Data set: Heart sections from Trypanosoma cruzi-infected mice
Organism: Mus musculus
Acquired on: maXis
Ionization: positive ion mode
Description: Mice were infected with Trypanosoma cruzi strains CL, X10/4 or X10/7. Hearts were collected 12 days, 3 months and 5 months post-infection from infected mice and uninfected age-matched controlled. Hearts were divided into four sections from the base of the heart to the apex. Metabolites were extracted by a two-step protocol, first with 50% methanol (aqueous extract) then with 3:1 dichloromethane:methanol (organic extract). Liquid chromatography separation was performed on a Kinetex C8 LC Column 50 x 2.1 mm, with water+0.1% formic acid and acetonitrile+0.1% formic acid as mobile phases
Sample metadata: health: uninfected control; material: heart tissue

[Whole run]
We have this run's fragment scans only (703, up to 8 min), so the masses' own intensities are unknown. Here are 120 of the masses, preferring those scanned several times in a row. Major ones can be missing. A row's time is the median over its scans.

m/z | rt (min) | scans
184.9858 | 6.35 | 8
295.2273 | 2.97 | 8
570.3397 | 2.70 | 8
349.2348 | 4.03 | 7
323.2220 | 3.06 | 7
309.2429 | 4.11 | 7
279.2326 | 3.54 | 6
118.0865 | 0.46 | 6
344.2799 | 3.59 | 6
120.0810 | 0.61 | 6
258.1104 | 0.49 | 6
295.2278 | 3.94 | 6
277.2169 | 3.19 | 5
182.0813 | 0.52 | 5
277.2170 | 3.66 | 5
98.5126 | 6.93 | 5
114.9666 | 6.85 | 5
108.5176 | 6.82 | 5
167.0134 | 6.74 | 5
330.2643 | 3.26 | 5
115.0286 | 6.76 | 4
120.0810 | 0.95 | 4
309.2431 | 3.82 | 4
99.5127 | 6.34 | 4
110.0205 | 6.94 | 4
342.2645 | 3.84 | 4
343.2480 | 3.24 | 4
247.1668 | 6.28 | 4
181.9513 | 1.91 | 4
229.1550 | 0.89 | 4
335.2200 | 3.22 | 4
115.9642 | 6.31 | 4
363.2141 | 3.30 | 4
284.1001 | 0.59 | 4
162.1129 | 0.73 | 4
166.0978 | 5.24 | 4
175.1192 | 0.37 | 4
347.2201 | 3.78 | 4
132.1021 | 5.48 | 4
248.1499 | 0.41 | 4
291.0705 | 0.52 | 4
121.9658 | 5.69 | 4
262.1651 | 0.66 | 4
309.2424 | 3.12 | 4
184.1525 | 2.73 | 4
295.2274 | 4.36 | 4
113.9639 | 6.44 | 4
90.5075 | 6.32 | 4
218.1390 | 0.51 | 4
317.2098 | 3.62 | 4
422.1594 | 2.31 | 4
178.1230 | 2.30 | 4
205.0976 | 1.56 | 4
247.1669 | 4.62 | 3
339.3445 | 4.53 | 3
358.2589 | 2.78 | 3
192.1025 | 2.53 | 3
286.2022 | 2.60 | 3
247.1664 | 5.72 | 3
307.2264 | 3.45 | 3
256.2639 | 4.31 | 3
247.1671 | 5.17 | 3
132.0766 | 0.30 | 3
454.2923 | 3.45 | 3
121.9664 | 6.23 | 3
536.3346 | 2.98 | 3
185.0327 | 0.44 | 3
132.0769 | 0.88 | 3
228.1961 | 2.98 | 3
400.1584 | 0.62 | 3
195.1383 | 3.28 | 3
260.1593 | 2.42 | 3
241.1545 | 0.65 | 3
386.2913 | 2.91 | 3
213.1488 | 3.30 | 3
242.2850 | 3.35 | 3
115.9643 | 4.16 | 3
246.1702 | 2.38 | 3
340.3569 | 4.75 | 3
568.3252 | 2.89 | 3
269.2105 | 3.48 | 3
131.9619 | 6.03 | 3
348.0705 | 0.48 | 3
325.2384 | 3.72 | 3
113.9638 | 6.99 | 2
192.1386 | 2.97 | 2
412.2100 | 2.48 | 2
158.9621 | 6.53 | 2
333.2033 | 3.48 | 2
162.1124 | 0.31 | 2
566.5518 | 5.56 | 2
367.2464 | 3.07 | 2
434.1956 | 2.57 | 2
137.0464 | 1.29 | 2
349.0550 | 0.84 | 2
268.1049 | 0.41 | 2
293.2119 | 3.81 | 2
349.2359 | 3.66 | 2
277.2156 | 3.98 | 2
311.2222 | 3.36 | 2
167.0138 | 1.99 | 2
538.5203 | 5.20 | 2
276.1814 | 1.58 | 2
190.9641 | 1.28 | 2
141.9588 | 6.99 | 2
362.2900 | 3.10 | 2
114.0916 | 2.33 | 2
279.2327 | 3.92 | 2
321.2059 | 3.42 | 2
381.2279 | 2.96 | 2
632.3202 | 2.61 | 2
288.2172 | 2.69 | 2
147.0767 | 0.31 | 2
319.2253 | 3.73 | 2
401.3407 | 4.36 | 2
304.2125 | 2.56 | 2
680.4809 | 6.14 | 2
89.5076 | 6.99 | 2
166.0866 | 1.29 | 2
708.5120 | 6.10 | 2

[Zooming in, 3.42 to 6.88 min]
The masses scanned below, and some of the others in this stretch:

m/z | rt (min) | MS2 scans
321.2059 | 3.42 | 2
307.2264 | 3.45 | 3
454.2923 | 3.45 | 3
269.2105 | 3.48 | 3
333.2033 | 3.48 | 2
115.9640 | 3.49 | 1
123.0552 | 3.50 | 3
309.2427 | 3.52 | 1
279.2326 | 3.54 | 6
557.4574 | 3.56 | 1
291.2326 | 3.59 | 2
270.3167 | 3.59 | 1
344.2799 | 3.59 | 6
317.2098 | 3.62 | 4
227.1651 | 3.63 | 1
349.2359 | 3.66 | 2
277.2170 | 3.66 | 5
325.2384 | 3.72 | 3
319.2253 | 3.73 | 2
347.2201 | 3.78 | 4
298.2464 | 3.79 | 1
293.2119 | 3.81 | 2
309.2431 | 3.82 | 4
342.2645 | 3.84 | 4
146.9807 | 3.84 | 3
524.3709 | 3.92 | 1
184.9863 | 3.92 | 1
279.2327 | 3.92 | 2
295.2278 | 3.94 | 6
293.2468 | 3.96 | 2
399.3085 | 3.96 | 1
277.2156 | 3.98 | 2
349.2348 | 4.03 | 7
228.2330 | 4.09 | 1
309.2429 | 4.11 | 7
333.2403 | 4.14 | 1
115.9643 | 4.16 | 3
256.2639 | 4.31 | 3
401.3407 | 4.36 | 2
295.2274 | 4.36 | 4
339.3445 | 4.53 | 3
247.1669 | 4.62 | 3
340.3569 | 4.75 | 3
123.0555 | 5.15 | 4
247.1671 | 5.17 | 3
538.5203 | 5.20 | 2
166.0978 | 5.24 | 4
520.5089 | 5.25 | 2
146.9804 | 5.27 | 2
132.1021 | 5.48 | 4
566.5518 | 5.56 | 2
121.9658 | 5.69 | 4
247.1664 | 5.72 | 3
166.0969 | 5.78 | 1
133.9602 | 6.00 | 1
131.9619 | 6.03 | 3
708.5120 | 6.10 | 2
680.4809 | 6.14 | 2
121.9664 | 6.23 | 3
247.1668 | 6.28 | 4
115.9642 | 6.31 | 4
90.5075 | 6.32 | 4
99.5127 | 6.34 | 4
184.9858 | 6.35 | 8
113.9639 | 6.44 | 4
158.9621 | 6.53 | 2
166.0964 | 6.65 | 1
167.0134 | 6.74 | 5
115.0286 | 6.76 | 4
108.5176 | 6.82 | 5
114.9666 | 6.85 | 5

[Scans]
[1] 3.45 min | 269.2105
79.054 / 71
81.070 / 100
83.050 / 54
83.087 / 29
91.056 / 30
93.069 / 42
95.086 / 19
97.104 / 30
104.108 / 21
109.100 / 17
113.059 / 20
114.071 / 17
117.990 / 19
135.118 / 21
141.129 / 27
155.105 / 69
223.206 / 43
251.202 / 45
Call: Composition C16H29O3+; not identified further.
Annotated peaks: 251.202 = C16H27O2+ (H2O lost); 223.206 = C15H27O+ (CH2O2 lost); 141.129 = C9H17O+; 135.118 = C10H15+; 113.059 = C6H9O2+; 95.086 = C7H11+; 93.069 = C7H9+; 91.056 = C7H7+; 83.087 = C6H11+; 83.050 = C5H7O+; 81.070 = C6H9+; 79.054 = C6H7+

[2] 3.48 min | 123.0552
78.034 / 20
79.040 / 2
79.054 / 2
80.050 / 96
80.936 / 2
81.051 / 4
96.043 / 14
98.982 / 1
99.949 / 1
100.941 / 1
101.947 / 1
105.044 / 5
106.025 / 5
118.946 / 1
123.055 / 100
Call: Composition C6H7N2O+; not identified further. Class: Pyridines and derivatives.
Annotated peaks: 123.055 = C6H7N2O+ precursor; 105.044 = C6H5N2+ (H2O lost); 96.043 = C5H6NO+ (HCN lost); 80.050 = C5H6N+ (HNCO lost); 78.034 = C5H4N+ (CH3NO lost)

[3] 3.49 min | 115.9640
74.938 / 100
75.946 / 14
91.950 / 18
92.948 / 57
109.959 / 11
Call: Reads as inorganic or metal-containing ion. This scan alone may not settle the call.

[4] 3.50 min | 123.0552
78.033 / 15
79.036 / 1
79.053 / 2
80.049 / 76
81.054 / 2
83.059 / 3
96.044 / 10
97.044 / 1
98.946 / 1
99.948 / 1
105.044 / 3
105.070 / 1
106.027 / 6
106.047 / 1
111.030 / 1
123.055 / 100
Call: Composition C6H7N2O+; not identified further.
Annotated peaks: 123.055 = C6H7N2O+ precursor; 105.044 = C6H5N2+ (H2O lost); 96.044 = C5H6NO+ (HCN lost); 80.049 = C5H6N+ (HNCO lost); 78.033 = C5H4N+ (CH3NO lost)

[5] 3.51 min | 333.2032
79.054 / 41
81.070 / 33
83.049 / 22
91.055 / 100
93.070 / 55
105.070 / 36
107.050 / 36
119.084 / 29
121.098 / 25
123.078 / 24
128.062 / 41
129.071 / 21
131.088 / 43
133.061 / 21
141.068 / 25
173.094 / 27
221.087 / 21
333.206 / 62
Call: Tentative composition C20H29O4+.

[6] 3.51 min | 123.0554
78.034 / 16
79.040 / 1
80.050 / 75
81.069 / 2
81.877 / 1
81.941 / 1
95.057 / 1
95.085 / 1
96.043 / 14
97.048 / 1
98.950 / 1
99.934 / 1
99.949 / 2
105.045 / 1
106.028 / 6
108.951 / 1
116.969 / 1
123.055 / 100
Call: Composition C6H7N2O+; not identified further. Class: Pyridines and derivatives.
Annotated peaks: 123.055 = C6H7N2O+ precursor; 106.028 = C6H4NO+ (NH3 lost); 96.043 = C5H6NO+ (HCN lost); 80.050 = C5H6N+ (HNCO lost); 78.034 = C5H4N+ (CH3NO lost)

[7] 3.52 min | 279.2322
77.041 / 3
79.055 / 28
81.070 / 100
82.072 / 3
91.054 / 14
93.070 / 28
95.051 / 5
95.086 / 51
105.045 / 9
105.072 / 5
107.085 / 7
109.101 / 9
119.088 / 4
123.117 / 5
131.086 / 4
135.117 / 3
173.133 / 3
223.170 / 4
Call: Composition C18H31O2+; not identified further.
Annotated peaks: 223.170 = C14H23O2+ (C4H8 lost); 123.117 = C9H15+; 109.101 = C8H13+; 107.085 = C8H11+; 95.086 = C7H11+; 95.051 = C6H7O+; 93.070 = C7H9+; 91.054 = C7H7+; 81.070 = C6H9+; 79.055 = C6H7+

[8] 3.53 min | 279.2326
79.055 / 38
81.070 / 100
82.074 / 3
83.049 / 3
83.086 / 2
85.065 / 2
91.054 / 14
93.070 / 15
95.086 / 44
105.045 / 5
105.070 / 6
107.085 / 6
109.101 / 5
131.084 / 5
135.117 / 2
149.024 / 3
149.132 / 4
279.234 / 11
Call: Composition C18H31O2+; not identified further.
Annotated peaks: 279.234 = C18H31O2+ precursor; 149.132 = C11H17+; 131.084 = C10H11+; 109.101 = C8H13+; 107.085 = C8H11+; 105.070 = C8H9+; 95.086 = C7H11+; 93.070 = C7H9+; 91.054 = C7H7+; 81.070 = C6H9+; 79.055 = C6H7+

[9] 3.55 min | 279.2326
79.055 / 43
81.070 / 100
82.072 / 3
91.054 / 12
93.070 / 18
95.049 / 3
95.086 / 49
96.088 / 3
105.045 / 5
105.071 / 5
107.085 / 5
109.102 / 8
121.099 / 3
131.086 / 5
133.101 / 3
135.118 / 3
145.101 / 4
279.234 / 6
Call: Composition C18H31O2+; not identified further.
Annotated peaks: 279.234 = C18H31O2+ precursor; 145.101 = C11H13+; 131.086 = C10H11+; 109.102 = C8H13+; 107.085 = C8H11+; 105.071 = C8H9+; 95.086 = C7H11+; 93.070 = C7H9+; 91.054 = C7H7+; 81.070 = C6H9+; 79.055 = C6H7+

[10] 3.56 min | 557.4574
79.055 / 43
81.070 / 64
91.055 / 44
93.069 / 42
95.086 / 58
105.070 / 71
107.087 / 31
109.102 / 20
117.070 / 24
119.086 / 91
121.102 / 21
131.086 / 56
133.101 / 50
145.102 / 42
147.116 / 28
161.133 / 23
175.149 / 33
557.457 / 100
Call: Tentative composition C36H61O4+.
Annotated peaks: 557.457 = C36H61O4+ precursor; 175.149 = C13H19+; 161.133 = C12H17+; 147.116 = C11H15+; 145.102 = C11H13+; 133.101 = C10H13+; 131.086 = C10H11+; 121.102 = C9H13+; 119.086 = C9H11+; 117.070 = C9H9+; 109.102 = C8H13+; 107.087 = C8H11+; 105.070 = C8H9+; 95.086 = C7H11+; 93.069 = C7H9+; 91.055 = C7H7+; 81.070 = C6H9+; 79.055 = C6H7+

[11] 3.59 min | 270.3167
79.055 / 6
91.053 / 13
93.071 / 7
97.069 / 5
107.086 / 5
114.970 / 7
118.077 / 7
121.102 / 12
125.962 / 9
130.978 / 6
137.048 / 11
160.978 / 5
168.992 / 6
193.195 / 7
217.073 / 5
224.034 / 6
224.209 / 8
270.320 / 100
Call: Unknown.

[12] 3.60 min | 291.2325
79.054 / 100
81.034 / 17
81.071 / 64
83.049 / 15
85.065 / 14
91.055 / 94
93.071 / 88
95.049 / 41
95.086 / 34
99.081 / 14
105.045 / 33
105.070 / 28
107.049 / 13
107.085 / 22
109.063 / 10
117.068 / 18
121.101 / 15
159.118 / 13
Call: Composition C19H31O2+; not identified further.
Annotated peaks: 159.118 = C12H15+; 121.101 = C9H13+; 107.085 = C8H11+; 107.049 = C7H7O+; 105.070 = C8H9+; 99.081 = C6H11O+; 95.086 = C7H11+; 95.049 = C6H7O+; 93.071 = C7H9+; 91.055 = C7H7+; 85.065 = C5H9O+; 83.049 = C5H7O+; 81.071 = C6H9+; 81.034 = C5H5O+; 79.054 = C6H7+

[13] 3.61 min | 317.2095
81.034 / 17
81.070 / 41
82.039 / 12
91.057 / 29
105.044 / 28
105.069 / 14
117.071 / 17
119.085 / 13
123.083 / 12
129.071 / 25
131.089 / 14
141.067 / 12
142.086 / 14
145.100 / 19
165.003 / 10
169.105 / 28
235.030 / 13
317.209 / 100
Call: Tentative composition C20H29O3+.

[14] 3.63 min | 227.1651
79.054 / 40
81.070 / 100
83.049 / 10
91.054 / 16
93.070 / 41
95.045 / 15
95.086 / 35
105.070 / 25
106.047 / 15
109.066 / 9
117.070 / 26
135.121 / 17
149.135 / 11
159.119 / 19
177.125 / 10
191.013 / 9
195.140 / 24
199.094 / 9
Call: Tentative composition C13H23O3+.
Annotated peaks: 195.140 = C12H19O2+ (CH4O lost); 159.119 = C12H15+; 117.070 = C9H9+; 109.066 = C7H9O+; 105.070 = C8H9+; 95.086 = C7H11+; 93.070 = C7H9+; 91.054 = C7H7+; 83.049 = C5H7O+; 81.070 = C6H9+; 79.054 = C6H7+

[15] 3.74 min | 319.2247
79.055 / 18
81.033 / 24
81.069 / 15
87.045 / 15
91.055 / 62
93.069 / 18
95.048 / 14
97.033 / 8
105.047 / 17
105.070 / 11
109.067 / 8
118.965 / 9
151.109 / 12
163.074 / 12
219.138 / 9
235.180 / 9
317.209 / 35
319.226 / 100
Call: Composition C18H32NaO3+; not identified further. This ion alone may not settle the call.
Annotated peaks: 319.226 = C18H32NaO3+ precursor; 219.138 = C12H20NaO2+; 163.074 = C8H12NaO2+; 151.109 = C8H16NaO+; 105.070 = C8H9+; 91.055 = C7H7+; 87.045 = C4H7O2+; 79.055 = C6H7+

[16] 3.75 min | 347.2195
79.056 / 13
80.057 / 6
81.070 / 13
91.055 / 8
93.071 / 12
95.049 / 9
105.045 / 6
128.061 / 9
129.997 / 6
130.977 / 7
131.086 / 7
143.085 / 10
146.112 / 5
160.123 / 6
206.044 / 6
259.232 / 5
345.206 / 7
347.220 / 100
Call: Composition C21H31O4+; not identified further. This scan alone may not settle the call.

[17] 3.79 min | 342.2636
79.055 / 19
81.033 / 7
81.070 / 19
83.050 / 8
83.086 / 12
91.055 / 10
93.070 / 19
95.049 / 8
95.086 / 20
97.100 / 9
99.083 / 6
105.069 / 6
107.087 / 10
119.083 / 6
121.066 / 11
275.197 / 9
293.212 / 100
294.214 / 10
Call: Likely formula C19H32O4 ([M+NH4]+, ion C19H36NO4+).
Annotated peaks: 293.212 = C18H29O3+; 121.066 = C8H9O+; 107.087 = C8H11+; 105.069 = C8H9+; 97.100 = C7H13+; 95.086 = C7H11+; 95.049 = C6H7O+; 93.070 = C7H9+; 91.055 = C7H7+; 83.086 = C6H11+; 83.050 = C5H7O+; 81.070 = C6H9+; 81.033 = C5H5O+; 79.055 = C6H7+

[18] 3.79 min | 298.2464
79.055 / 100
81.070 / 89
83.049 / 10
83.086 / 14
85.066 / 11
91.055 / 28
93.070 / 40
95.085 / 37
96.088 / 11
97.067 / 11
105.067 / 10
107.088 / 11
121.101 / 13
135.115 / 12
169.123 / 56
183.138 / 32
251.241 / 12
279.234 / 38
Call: Composition C18H33O3+; not identified further. The selected precursor is its M+1 isotope peak.

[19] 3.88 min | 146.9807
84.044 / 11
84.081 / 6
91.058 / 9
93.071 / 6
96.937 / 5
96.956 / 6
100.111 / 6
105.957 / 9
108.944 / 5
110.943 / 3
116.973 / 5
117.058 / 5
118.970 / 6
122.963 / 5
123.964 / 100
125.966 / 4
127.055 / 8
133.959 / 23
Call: Reads as inorganic or metal-containing ion. This scan alone may not settle the call.

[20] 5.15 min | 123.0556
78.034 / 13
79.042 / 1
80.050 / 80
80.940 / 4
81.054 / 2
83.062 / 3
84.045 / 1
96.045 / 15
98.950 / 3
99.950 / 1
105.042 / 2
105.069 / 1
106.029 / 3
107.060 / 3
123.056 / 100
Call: [M+H]+ of C6H6N2O, probably Nicotinamide, NC(=O)c1cccnc1. Class: Pyridines and derivatives.
Annotated peaks: 123.056 = C6H7N2O+ precursor; 96.045 = C5H6NO+ (HCN lost); 80.050 = C5H6N+ (HNCO lost); 78.034 = C5H4N+ (CH3NO lost)
Structure candidates for C6H6N2O [M+H]+, most likely first: 89% Nicotinamide, NC(=O)c1cccnc1; 11% other

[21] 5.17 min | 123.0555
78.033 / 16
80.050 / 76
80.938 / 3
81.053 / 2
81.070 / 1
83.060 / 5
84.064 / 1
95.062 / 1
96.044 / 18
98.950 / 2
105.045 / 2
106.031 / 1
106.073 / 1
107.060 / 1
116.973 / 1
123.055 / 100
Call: [M+H]+ of C6H6N2O, probably Nicotinamide, NC(=O)c1cccnc1. Class: Pyridines and derivatives.
Annotated peaks: 123.055 = C6H7N2O+ precursor; 96.044 = C5H6NO+ (HCN lost); 80.050 = C5H6N+ (HNCO lost); 78.033 = C5H4N+ (CH3NO lost)
Structure candidates for C6H6N2O [M+H]+, most likely first: 89% Nicotinamide, NC(=O)c1cccnc1; 11% other

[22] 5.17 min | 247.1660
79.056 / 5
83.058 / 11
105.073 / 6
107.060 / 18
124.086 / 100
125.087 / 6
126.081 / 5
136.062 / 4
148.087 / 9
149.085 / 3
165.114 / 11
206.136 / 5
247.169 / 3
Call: Tentative composition C12H19N6+. This scan alone may not settle the call.
Annotated peaks: 247.169 = C12H19N6+ precursor; 165.114 = C8H13N4+ (C4H6N2 lost); 148.087 = C8H10N3+ (C4H9N3 lost); 124.086 = C6H10N3+; 107.060 = C6H7N2+; 79.056 = C6H7+

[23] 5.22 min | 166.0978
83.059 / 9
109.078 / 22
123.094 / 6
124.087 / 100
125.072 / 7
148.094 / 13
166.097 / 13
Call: Likely formula C8H11N3O ([M+H]+, ion C8H12N3O+).
Annotated peaks: 166.097 = C8H12N3O+ precursor; 125.072 = C6H9N2O+ (C2H3N lost); 124.087 = C6H10N3+ (C2H2O lost); 109.078 = C6H9N2+ (C2H3NO lost); 83.059 = C4H7N2+ (C4H5NO lost)

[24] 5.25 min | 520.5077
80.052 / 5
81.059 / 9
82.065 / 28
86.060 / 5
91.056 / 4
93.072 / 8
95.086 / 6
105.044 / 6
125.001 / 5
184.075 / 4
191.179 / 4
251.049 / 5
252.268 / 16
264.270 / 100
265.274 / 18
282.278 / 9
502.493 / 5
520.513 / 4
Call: Fragments are those of a ceramide. Mass fits Cer 18:1;O2/16:0, C34H67NO3, as [M+H-H2O]+. Double-bond positions are not determined.
Annotated peaks: 520.513 = C34H66NO2+ precursor; 282.278 = C18H36NO+; 264.270 = C18H34N+; 252.268 = C17H34N+; 191.179 = C14H23+; 95.086 = C7H11+; 91.056 = C7H7+; 86.060 = C4H8NO+; 82.065 = C5H8N+

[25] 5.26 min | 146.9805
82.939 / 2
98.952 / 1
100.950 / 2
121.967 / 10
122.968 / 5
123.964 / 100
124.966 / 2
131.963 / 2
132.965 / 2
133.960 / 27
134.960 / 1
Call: Reads as inorganic or metal-containing ion.

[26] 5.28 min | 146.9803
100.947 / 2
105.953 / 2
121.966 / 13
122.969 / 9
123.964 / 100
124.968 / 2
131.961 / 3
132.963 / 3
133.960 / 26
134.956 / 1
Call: Reads as inorganic or metal-containing ion.

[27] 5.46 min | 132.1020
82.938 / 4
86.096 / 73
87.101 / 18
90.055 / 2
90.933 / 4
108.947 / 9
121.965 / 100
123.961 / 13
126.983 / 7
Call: Composition C6H14NO2+; not identified further. This scan alone may not settle the call. Much of the strong signal is not assigned to this ion.

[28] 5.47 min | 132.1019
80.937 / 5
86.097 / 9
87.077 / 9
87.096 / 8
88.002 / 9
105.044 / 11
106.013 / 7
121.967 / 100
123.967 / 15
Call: Composition C6H14NO2+; not identified further. Much of the strong signal is not assigned to this ion.

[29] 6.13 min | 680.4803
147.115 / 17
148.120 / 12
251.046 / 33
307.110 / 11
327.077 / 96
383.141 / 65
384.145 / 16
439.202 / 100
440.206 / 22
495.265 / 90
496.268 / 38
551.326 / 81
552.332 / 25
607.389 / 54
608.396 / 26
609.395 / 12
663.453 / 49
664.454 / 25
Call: Composition C42H67NO4P+; not identified further. Class: Organic phosphoric acids and derivatives.
Annotated peaks: 663.453 = C42H64O4P+ (NH3 lost); 607.389 = C38H56O4P+ (C4H11N lost); 551.326 = C34H48O4P+; 495.265 = C30H40O4P+; 439.202 = C26H32O4P+; 383.141 = C22H24O4P+; 327.077 = C18H16O4P+; 251.046 = C12H12O4P+

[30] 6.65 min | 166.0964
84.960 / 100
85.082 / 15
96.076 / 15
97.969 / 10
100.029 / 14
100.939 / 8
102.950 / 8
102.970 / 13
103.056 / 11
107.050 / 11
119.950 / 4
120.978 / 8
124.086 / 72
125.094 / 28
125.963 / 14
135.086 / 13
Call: Tentative composition C8H12N3O+. This scan alone may not settle the call. Much of the strong signal is not assigned to this ion.

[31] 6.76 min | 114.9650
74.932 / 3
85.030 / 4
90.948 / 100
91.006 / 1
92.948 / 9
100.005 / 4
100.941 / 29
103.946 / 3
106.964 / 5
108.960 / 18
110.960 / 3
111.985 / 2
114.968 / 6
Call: Reads as inorganic or metal-containing ion.

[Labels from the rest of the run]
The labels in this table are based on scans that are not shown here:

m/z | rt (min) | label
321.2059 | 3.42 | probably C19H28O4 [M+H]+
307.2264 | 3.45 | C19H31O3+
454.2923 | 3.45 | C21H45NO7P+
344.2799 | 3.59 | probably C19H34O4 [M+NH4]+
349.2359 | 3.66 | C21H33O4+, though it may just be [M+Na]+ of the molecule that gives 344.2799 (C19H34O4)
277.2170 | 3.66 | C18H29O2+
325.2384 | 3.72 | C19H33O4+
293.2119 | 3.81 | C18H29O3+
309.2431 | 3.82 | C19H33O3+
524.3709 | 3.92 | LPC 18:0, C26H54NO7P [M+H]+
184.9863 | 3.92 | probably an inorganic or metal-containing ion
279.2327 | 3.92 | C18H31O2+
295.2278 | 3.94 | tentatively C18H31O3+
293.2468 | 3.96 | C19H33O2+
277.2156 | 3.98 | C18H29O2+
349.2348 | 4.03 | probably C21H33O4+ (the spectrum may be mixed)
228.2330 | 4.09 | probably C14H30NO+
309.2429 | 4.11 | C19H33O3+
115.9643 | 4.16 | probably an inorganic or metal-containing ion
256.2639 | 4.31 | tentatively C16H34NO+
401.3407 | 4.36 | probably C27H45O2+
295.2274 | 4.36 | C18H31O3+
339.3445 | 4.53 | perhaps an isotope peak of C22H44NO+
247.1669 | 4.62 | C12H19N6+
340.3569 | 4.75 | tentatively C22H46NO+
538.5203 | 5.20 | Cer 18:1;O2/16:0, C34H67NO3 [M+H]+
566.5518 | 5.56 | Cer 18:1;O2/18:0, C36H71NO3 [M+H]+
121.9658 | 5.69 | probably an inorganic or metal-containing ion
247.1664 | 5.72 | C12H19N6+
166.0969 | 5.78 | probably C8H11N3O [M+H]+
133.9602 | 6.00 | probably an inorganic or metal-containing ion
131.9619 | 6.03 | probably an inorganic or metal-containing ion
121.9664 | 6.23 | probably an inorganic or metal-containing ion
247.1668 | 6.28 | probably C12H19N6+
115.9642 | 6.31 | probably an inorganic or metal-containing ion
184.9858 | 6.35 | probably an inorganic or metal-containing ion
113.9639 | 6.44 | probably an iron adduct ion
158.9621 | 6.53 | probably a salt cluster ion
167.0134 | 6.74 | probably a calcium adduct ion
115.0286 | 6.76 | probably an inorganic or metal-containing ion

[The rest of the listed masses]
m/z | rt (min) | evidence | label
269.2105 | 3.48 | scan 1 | C16H29O3+
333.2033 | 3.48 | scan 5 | tentatively C20H29O4+
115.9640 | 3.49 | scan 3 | probably an inorganic or metal-containing ion
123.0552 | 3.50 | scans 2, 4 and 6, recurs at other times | C6H7N2O+ (perhaps background, or a peak's tail)
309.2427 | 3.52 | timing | probably [M+H-H2O]+ of the molecule that gives 344.2799 (C19H34O4)
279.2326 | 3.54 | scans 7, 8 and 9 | C18H31O2+
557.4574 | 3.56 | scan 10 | tentatively C36H61O4+
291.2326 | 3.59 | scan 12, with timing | probably [M+H-2H2O]+ of the molecule that gives 344.2799 (C19H34O4)
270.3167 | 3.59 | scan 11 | no label
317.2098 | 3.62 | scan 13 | tentatively C20H29O3+
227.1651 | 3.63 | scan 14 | tentatively C13H23O3+
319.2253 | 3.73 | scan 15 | probably C18H32NaO3+
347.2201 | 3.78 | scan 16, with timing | probably C21H31O4+, though it may just be [M+Na]+ of the molecule that gives 342.2645 (C19H32O4)
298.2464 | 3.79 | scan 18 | perhaps an isotope peak of C18H33O3+
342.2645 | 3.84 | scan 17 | probably C19H32O4 [M+NH4]+
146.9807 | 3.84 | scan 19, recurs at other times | probably an inorganic or metal-containing ion (perhaps background, or a peak's tail)
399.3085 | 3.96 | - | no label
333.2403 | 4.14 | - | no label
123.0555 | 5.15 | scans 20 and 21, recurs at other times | likely Nicotinamide, C6H6N2O [M+H]+ (perhaps background, or a peak's tail)
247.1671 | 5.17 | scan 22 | tentatively C12H19N6+
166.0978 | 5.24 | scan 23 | probably C8H11N3O [M+H]+
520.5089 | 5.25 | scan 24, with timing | probably [M+H-H2O]+ of the molecule that gives 538.5203 (Cer 18:1;O2/16:0)
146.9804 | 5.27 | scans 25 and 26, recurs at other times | probably an inorganic or metal-containing ion (perhaps background, or a peak's tail)
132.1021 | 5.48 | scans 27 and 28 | probably C6H14NO2+ (the spectrum may be mixed)
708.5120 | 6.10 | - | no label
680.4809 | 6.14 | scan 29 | C42H67NO4P+
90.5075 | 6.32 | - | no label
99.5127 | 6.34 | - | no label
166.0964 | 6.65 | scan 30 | tentatively C8H12N3O+ (the spectrum may be mixed)
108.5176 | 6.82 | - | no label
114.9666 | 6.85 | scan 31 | probably an inorganic or metal-containing ion

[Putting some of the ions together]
- At 3.59 min, 3 masses probably come from one molecule, C19H34O4: 344.2799 [M+NH4]+, 309.2427 [M+H-H2O]+ and 291.2326 [M+H-2H2O]+.
- At 5.20 min, 2 masses probably come from one molecule, Cer 18:1;O2/16:0 (C34H67NO3): 538.5203 [M+H]+ and 520.5089 [M+H-H2O]+.